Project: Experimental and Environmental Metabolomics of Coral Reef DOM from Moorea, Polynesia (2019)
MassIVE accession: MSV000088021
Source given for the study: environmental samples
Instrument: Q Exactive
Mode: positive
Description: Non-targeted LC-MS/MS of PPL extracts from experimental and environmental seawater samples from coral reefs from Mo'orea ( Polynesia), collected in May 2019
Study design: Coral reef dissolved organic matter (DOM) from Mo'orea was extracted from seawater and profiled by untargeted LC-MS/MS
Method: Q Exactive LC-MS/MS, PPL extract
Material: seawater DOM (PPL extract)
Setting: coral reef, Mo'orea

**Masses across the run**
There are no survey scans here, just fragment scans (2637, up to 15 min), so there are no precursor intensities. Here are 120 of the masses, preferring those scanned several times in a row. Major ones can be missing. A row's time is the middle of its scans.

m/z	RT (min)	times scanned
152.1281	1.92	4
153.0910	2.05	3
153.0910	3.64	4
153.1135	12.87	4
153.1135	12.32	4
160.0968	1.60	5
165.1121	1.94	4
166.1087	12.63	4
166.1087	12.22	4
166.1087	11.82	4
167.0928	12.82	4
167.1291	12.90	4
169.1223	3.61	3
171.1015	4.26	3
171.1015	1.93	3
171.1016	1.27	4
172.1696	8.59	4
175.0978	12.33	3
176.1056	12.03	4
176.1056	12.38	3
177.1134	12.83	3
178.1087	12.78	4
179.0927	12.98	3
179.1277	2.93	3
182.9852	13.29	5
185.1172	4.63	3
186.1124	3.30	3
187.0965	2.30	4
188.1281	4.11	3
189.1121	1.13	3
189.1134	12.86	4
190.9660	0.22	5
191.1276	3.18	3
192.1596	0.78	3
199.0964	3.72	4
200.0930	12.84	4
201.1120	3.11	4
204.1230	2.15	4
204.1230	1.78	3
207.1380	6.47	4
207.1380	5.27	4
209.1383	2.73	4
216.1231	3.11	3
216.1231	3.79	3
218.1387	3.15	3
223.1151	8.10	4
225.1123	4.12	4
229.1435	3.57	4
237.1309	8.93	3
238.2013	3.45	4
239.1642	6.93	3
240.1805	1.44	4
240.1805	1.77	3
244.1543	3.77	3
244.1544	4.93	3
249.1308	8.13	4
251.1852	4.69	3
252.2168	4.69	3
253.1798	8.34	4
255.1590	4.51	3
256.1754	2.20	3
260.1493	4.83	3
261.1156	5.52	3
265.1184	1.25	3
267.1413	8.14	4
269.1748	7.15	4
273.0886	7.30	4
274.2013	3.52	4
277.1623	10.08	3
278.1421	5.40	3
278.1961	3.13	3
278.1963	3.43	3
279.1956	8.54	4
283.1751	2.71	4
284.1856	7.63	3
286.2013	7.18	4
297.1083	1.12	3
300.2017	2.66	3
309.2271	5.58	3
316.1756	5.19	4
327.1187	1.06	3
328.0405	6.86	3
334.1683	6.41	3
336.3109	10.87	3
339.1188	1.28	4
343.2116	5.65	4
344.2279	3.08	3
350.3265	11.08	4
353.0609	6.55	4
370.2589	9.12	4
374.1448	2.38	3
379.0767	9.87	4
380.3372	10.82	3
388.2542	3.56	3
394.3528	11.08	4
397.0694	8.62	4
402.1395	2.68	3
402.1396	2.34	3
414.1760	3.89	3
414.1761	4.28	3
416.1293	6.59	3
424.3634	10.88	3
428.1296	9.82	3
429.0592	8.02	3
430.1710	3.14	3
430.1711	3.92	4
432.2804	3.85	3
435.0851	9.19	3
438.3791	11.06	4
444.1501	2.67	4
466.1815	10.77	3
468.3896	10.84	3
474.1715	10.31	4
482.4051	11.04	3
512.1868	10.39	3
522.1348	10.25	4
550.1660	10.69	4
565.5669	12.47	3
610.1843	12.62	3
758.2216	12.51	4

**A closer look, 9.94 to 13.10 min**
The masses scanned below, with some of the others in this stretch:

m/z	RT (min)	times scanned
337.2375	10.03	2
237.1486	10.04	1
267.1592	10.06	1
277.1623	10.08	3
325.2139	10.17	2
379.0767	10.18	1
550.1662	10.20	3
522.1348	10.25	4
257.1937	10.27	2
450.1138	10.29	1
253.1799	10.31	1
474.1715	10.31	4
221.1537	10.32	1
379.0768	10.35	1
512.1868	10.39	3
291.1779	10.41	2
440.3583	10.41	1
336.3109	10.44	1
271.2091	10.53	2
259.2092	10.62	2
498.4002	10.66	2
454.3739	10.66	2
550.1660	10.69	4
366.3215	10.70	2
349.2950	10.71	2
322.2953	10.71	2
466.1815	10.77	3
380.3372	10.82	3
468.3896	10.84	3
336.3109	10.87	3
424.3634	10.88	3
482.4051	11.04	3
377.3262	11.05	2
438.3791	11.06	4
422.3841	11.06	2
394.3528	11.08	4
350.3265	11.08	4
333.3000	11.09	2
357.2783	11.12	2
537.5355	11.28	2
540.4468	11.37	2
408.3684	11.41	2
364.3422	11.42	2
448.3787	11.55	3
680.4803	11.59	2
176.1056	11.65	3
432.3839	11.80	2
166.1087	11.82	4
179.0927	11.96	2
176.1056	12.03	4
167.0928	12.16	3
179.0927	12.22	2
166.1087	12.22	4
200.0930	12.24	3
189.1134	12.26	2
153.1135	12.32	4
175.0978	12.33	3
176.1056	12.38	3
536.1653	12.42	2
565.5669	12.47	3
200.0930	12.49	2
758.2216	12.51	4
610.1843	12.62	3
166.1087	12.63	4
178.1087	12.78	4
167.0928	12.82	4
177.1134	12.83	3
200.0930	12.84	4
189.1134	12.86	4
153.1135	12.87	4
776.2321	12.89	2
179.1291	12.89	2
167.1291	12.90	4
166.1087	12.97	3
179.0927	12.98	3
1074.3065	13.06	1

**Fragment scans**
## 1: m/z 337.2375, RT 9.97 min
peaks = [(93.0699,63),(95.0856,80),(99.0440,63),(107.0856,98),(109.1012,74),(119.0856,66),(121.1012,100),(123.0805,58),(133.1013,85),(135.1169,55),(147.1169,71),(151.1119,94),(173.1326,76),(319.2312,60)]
The ion is C20H33O4+.

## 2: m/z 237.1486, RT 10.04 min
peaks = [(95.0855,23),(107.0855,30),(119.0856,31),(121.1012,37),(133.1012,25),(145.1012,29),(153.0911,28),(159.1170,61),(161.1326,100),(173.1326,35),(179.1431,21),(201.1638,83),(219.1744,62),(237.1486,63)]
The ion is C14H21O3+.

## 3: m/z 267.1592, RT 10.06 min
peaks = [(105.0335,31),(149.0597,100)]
The ion is C15H23O4+. Likely class: Benzene and substituted derivatives.

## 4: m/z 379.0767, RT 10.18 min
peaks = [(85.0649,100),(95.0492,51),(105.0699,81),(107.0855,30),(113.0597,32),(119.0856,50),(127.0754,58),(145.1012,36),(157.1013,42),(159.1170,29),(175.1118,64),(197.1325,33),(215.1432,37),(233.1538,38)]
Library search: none. Formula candidates: C16H20BrN4O2+ 0.42; C19H20ClO4S+ 0.11. Fragments with one fitting formula: 127.0754 C7H11O2+, 119.0856 C9H11+, 105.0699 C8H9+, 95.0492 C6H7O+, 85.0649 C5H9O+.

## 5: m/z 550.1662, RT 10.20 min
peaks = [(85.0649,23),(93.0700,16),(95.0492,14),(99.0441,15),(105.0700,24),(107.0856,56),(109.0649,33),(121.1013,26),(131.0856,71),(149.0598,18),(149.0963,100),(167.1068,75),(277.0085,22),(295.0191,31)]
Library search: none. No confident formula. Fragments with one fitting formula: 167.1068 C10H15O2+, 149.0963 C10H13O+, 131.0856 C10H11+, 109.0649 C7H9O+, 107.0856 C8H11+.

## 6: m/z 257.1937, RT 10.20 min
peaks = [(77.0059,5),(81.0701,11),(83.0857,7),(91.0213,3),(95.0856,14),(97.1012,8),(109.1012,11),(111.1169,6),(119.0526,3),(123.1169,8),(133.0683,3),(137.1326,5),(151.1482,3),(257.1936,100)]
C15H29OS+; most likely C15H28OS as [M+H]+. No structure assigned.

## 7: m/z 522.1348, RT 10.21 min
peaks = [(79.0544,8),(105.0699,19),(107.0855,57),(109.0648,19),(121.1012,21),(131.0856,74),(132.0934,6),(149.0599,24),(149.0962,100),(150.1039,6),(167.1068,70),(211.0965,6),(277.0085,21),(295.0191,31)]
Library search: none. Formula candidates: C18H30NNaO13P+ 0.21. Fragments with one fitting formula: 167.1068 C10H15O2+, 149.0962 C10H13O+, 131.0856 C10H11+, 107.0855 C8H11+, 105.0699 C8H9+.

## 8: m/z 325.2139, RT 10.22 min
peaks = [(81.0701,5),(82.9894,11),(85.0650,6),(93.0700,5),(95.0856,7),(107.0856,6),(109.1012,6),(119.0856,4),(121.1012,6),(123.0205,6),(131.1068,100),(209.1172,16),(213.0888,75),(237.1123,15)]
Best ion formula, uncertain: C15H34O5P+. A better scan would help confirm this.

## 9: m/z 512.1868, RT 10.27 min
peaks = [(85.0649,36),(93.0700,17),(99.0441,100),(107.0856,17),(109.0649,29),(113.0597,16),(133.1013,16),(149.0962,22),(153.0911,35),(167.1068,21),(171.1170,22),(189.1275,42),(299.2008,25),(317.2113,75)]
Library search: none. Formula candidates: C22H30N3O11+ 0.08. Fragments with one fitting formula: 171.1170 C13H15+, 153.0911 C9H13O2+, 109.0649 C7H9O+, 99.0441 C5H7O2+, 85.0649 C5H9O+.

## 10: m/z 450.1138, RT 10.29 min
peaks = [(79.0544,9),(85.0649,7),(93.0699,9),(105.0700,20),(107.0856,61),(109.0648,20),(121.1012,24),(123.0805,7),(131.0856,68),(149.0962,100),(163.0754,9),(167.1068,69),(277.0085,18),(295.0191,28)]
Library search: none. Formula candidates: C28H17FNO4+ 0.50. Fragments with one fitting formula: 167.1068 C10H15O2+, 149.0962 C10H13O+, 131.0856 C10H11+, 107.0856 C8H11+, 105.0700 C8H9+.

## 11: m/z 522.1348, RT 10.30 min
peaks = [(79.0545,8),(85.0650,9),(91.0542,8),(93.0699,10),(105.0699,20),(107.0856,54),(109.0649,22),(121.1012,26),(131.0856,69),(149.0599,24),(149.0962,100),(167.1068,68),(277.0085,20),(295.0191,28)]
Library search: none. No confident formula. Fragments with one fitting formula: 167.1068 C10H15O2+, 149.0962 C10H13O+, 131.0856 C10H11+, 109.0649 C7H9O+, 107.0856 C8H11+.

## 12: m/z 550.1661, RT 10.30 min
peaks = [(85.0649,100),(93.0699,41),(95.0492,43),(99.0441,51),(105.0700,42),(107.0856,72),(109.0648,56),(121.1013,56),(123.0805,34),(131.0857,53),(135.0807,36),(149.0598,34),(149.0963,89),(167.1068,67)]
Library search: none. No confident formula. Fragments with one fitting formula: 167.1068 C10H15O2+, 149.0963 C10H13O+, 109.0648 C7H9O+, 107.0856 C8H11+, 85.0649 C5H9O+.

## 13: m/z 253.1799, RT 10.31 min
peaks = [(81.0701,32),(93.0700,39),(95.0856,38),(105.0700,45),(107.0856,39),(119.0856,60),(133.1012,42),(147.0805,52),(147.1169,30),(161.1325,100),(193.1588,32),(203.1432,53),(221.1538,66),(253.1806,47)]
The ion is C15H25O3+.

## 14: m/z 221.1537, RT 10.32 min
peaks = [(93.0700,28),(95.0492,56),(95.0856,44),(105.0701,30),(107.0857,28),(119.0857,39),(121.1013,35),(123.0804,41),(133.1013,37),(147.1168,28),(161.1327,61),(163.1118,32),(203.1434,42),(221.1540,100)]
The ion is C14H21O2+.

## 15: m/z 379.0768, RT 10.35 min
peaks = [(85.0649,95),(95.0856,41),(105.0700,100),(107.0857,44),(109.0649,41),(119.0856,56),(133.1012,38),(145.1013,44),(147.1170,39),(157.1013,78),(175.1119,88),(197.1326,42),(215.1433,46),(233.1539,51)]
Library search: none. Formula candidates: C16H20BrN4O2+ 0.27; C19H20ClO4S+ 0.11. Fragments with one fitting formula: 157.1013 C12H13+, 119.0856 C9H11+, 107.0857 C8H11+, 105.0700 C8H9+, 85.0649 C5H9O+.

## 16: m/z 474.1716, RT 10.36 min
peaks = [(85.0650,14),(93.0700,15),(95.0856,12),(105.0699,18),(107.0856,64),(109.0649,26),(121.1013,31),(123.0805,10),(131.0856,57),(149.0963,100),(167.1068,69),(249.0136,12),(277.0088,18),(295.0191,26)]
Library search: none. Formula candidates: C19H28N3O11+ 0.62. The first would be C19H27N3O11 as [M+H]+. Fragments with one fitting formula: 167.1068 C10H15O2+, 149.0963 C10H13O+, 131.0856 C10H11+, 109.0649 C7H9O+, 107.0856 C8H11+.

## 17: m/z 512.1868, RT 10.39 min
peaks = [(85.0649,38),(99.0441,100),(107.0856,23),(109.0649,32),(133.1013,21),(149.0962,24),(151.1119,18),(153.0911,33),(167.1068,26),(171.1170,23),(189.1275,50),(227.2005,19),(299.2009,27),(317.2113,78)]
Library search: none. Formula candidates: C22H30N3O11+ 0.08. Fragments with one fitting formula: 167.1068 C10H15O2+, 153.0911 C9H13O2+, 109.0649 C7H9O+, 99.0441 C5H7O2+, 85.0649 C5H9O+.

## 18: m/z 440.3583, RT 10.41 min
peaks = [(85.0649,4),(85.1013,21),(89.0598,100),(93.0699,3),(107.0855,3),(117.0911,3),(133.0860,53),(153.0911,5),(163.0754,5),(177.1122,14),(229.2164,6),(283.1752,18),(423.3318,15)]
C22H50NO7+; most likely C22H46O7 as [M+NH4]+. No structure assigned.
Possible structures for C22H46O7 [M+NH4]+ (probability):
CCCCCCCCCCOCCOCCOCCOCCOCCOCCO: 0.45
CC(C)CCCCCCCOCCOCCOCCOCCOCCOCCO: 0.06
something else: 0.49

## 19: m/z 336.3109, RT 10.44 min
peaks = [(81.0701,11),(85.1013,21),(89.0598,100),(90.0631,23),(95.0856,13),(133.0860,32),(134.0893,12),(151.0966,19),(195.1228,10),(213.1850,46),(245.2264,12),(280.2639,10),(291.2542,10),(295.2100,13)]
Likely Triethylene Glycol Monododecyl Ether, CCCCCCCCCCCCOCCOCCOCCO or a close isomer (C18H38O4, [M+NH4]+).
Possible structures for C18H38O4 [M+NH4]+ (probability):
Triethylene Glycol Monododecyl Ether, CCCCCCCCCCCCOCCOCCOCCO: 0.30
something else: 0.70

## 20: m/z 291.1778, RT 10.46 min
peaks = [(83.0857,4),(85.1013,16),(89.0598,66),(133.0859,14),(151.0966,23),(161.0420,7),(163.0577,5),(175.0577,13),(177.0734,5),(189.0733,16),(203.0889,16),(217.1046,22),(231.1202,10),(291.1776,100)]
Best ion formula, uncertain: C18H27OS+. A better scan would help confirm this.

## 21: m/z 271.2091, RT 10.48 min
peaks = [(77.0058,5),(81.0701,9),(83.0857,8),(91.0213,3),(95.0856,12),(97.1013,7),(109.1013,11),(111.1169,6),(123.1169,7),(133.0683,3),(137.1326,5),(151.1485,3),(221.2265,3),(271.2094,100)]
C16H31OS+; most likely C16H30OS as [M+H]+. No structure assigned.

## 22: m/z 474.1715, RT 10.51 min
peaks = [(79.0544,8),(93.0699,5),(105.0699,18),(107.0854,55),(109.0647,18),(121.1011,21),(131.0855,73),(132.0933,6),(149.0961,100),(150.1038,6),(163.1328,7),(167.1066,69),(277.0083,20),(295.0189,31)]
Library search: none. No confident formula. Fragments with one fitting formula: 149.0961 C10H13O+, 131.0855 C10H11+, 109.0647 C7H9O+, 107.0854 C8H11+, 105.0699 C8H9+.

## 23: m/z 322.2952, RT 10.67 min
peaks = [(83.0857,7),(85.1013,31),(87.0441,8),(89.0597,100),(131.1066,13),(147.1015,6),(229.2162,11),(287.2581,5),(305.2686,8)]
C17H40NO4+; most likely C17H36O4 as [M+NH4]+. No structure assigned.
Possible structures for C17H36O4 [M+NH4]+ (probability):
CCCCCCCCCCOCCOCCOCC(C)O (in silico): 0.16
something else: 0.84

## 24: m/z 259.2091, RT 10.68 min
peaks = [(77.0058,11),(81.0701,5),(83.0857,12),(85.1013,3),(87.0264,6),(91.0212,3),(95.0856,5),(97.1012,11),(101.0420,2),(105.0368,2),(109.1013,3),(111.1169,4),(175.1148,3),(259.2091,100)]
The ion is C15H31OS+.

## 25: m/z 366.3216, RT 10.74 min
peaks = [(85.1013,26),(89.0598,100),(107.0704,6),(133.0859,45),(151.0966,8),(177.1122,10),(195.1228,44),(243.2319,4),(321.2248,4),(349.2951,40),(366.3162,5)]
C19H44NO5+; most likely C19H40O5 as [M+NH4]+. No structure assigned.
Possible structures for C19H40O5 [M+NH4]+ (probability):
2-[2-[2-(2-undecoxyethoxy)ethoxy]ethoxy]ethanol, CCCCCCCCCCCOCCOCCOCCOCCO: 0.49
something else: 0.51

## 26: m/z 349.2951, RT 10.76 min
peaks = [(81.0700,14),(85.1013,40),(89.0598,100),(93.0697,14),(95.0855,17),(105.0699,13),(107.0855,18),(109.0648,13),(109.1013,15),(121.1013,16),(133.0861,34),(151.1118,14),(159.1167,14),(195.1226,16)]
Elutes with scan 25, and the two masses fit one molecule, C19H40O5, as [M+NH4]+ there and [M+H]+ here. The ion is then C19H41O5+.
Possible structures for C19H40O5 [M+H]+ (probability):
2-[2-[2-(2-undecoxyethoxy)ethoxy]ethoxy]ethanol, CCCCCCCCCCCOCCOCCOCCOCCO: 0.11
something else: 0.89

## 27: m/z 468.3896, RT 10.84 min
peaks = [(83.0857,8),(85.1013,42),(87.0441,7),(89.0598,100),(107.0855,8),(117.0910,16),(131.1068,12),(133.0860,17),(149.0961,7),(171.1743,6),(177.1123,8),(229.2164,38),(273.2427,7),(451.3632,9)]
C24H54NO7+; most likely C24H50O7 as [M+NH4]+. No structure assigned. Likely class: Organooxygen compounds.

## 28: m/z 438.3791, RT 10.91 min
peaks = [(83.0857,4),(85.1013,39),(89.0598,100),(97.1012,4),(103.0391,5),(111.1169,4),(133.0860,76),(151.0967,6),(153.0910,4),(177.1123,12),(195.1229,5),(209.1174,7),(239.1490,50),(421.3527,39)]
C23H52NO6+; most likely C23H48O6 as [M+NH4]+. No structure assigned.

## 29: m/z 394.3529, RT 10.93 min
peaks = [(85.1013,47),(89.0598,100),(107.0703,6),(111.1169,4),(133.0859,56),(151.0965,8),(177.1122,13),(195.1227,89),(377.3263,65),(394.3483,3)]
C21H48NO5+; most likely C21H44O5 as [M+NH4]+. No structure assigned. Likely class: Organooxygen compounds.
Possible structures for C21H44O5 [M+NH4]+ (probability):
2-[2-[2-(2-tridecoxyethoxy)ethoxy]ethoxy]ethanol, CCCCCCCCCCCCCOCCOCCOCCOCCO: 0.13
2-[2-[2-(2-tridecan-7-yloxyethoxy)ethoxy]ethoxy]ethanol, CCCCCCC(CCCCCC)OCCOCCOCCOCCO: 0.06
CCCCCCCCCCCC(C)OCCOCCOCCOCCO (in silico): 0.04
something else: 0.77

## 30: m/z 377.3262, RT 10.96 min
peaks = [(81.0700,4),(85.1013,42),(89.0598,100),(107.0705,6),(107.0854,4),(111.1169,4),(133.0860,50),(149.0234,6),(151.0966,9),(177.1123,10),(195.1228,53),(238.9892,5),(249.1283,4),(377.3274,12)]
Comes out with scan 29, and the two masses fit one molecule, C21H44O5, as [M+NH4]+ there and [M+H]+ here. [M+H]+ of C21H44O5; a weak lead is 2-[2-[2-(2-tridecoxyethoxy)ethoxy]ethoxy]ethanol, CCCCCCCCCCCCCOCCOCCOCCOCCO or something close to it.

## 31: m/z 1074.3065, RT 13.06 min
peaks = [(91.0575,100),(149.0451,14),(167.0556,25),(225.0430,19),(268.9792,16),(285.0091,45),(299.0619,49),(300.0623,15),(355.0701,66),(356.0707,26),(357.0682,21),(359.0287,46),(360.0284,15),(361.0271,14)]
Reads as siloxane background ion.

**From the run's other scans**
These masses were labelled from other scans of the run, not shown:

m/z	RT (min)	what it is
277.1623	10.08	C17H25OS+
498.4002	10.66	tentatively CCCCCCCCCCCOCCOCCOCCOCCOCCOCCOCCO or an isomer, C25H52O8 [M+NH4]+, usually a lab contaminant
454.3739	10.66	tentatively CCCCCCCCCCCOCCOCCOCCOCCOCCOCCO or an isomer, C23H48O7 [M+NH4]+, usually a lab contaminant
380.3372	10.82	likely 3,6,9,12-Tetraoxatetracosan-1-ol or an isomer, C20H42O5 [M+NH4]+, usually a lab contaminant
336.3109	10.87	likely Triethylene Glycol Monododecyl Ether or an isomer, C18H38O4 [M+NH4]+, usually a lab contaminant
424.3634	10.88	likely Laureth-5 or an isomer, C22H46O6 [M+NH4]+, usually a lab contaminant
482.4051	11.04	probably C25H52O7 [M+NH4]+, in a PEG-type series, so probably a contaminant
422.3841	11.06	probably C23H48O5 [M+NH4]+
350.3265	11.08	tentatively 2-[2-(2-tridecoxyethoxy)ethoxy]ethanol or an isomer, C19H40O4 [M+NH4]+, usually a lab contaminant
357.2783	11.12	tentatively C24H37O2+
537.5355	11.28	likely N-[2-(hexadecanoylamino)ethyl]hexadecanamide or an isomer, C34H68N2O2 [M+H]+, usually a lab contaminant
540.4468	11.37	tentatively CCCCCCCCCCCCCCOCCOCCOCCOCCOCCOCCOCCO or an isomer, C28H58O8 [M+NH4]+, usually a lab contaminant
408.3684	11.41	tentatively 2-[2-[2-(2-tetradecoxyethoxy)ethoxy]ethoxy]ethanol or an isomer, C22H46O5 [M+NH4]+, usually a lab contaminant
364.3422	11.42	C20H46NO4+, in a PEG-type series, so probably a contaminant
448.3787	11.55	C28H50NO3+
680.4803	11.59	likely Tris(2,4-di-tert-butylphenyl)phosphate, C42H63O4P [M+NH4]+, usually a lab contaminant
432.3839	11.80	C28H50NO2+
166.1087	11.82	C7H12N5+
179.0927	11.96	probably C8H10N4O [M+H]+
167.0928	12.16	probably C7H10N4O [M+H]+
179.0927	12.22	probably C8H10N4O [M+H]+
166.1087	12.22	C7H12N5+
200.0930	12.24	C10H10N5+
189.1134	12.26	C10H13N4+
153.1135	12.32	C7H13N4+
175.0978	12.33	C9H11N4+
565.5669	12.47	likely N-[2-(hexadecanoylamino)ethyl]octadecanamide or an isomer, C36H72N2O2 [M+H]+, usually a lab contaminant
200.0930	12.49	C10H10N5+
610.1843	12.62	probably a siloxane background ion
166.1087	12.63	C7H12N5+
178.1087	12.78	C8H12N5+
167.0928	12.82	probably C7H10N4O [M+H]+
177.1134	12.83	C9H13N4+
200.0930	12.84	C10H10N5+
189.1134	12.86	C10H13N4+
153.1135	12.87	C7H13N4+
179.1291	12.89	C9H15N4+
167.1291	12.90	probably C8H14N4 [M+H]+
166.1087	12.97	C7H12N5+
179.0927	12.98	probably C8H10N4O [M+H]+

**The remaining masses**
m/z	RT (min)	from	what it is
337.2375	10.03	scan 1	C20H33O4+
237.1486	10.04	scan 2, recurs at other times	C14H21O3+ (perhaps background, or a peak's tail)
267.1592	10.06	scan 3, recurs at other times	C15H23O4+ (perhaps background, or a peak's tail)
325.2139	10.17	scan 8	tentatively C15H34O5P+
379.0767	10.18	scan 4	not assigned
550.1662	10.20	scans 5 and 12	not assigned
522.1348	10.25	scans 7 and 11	not assigned
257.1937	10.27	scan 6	probably C15H28OS [M+H]+
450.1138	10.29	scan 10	not assigned
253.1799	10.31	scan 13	C15H25O3+
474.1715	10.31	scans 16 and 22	not assigned
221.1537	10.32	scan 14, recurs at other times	C14H21O2+ (perhaps background, or a peak's tail)
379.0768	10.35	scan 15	not assigned
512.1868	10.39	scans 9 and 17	not assigned
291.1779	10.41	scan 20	tentatively C18H27OS+
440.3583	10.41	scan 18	probably C22H46O7 [M+NH4]+, in a PEG-type series, so probably a contaminant
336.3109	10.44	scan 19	likely Triethylene Glycol Monododecyl Ether or an isomer, C18H38O4 [M+NH4]+, usually a lab contaminant
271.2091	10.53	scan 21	probably C16H30OS [M+H]+
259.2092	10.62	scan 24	C15H31OS+
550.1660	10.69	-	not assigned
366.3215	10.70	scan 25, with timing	probably [M+NH4]+ of the molecule that gives 349.2950 (C19H40O5)
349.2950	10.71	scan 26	probably C19H40O5 [M+H]+
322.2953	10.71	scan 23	probably C17H36O4 [M+NH4]+, in a PEG-type series, so probably a contaminant
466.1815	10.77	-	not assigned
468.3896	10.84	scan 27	probably C24H50O7 [M+NH4]+, in a PEG-type series, so probably a contaminant
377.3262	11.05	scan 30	tentatively 2-[2-[2-(2-tridecoxyethoxy)ethoxy]ethoxy]ethanol or an isomer, C21H44O5 [M+H]+, usually a lab contaminant
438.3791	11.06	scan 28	probably C23H48O6 [M+NH4]+, in a PEG-type series, so probably a contaminant
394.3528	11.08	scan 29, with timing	probably [M+NH4]+ of the molecule that gives 377.3262 (C21H44O5), usually a lab contaminant
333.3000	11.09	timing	probably [M+H]+ of the molecule that gives 350.3265 (tentatively 2-[2-(2-tridecoxyethoxy)ethoxy]ethanol or an isomer), usually a lab contaminant
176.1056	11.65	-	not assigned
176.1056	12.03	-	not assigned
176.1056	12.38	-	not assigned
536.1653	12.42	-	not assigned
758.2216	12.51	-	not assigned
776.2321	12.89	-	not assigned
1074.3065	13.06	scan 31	probably a siloxane background ion

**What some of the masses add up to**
- At 10.71 min, 2 masses probably come from one molecule, C19H40O5: 349.2950 [M+H]+ and 366.3215 [M+NH4]+.
- At 11.05 min, 2 masses probably come from one molecule, tentatively 2-[2-[2-(2-tridecoxyethoxy)ethoxy]ethoxy]ethanol or an isomer (C21H44O5), usually a lab contaminant: 377.3262 [M+H]+ and 394.3528 [M+NH4]+.
- At 11.08 min, 2 masses probably come from one molecule, tentatively 2-[2-(2-tridecoxyethoxy)ethoxy]ethanol or an isomer (C19H40O4), usually a lab contaminant: 350.3265 [M+NH4]+ and 333.3000 [M+H]+.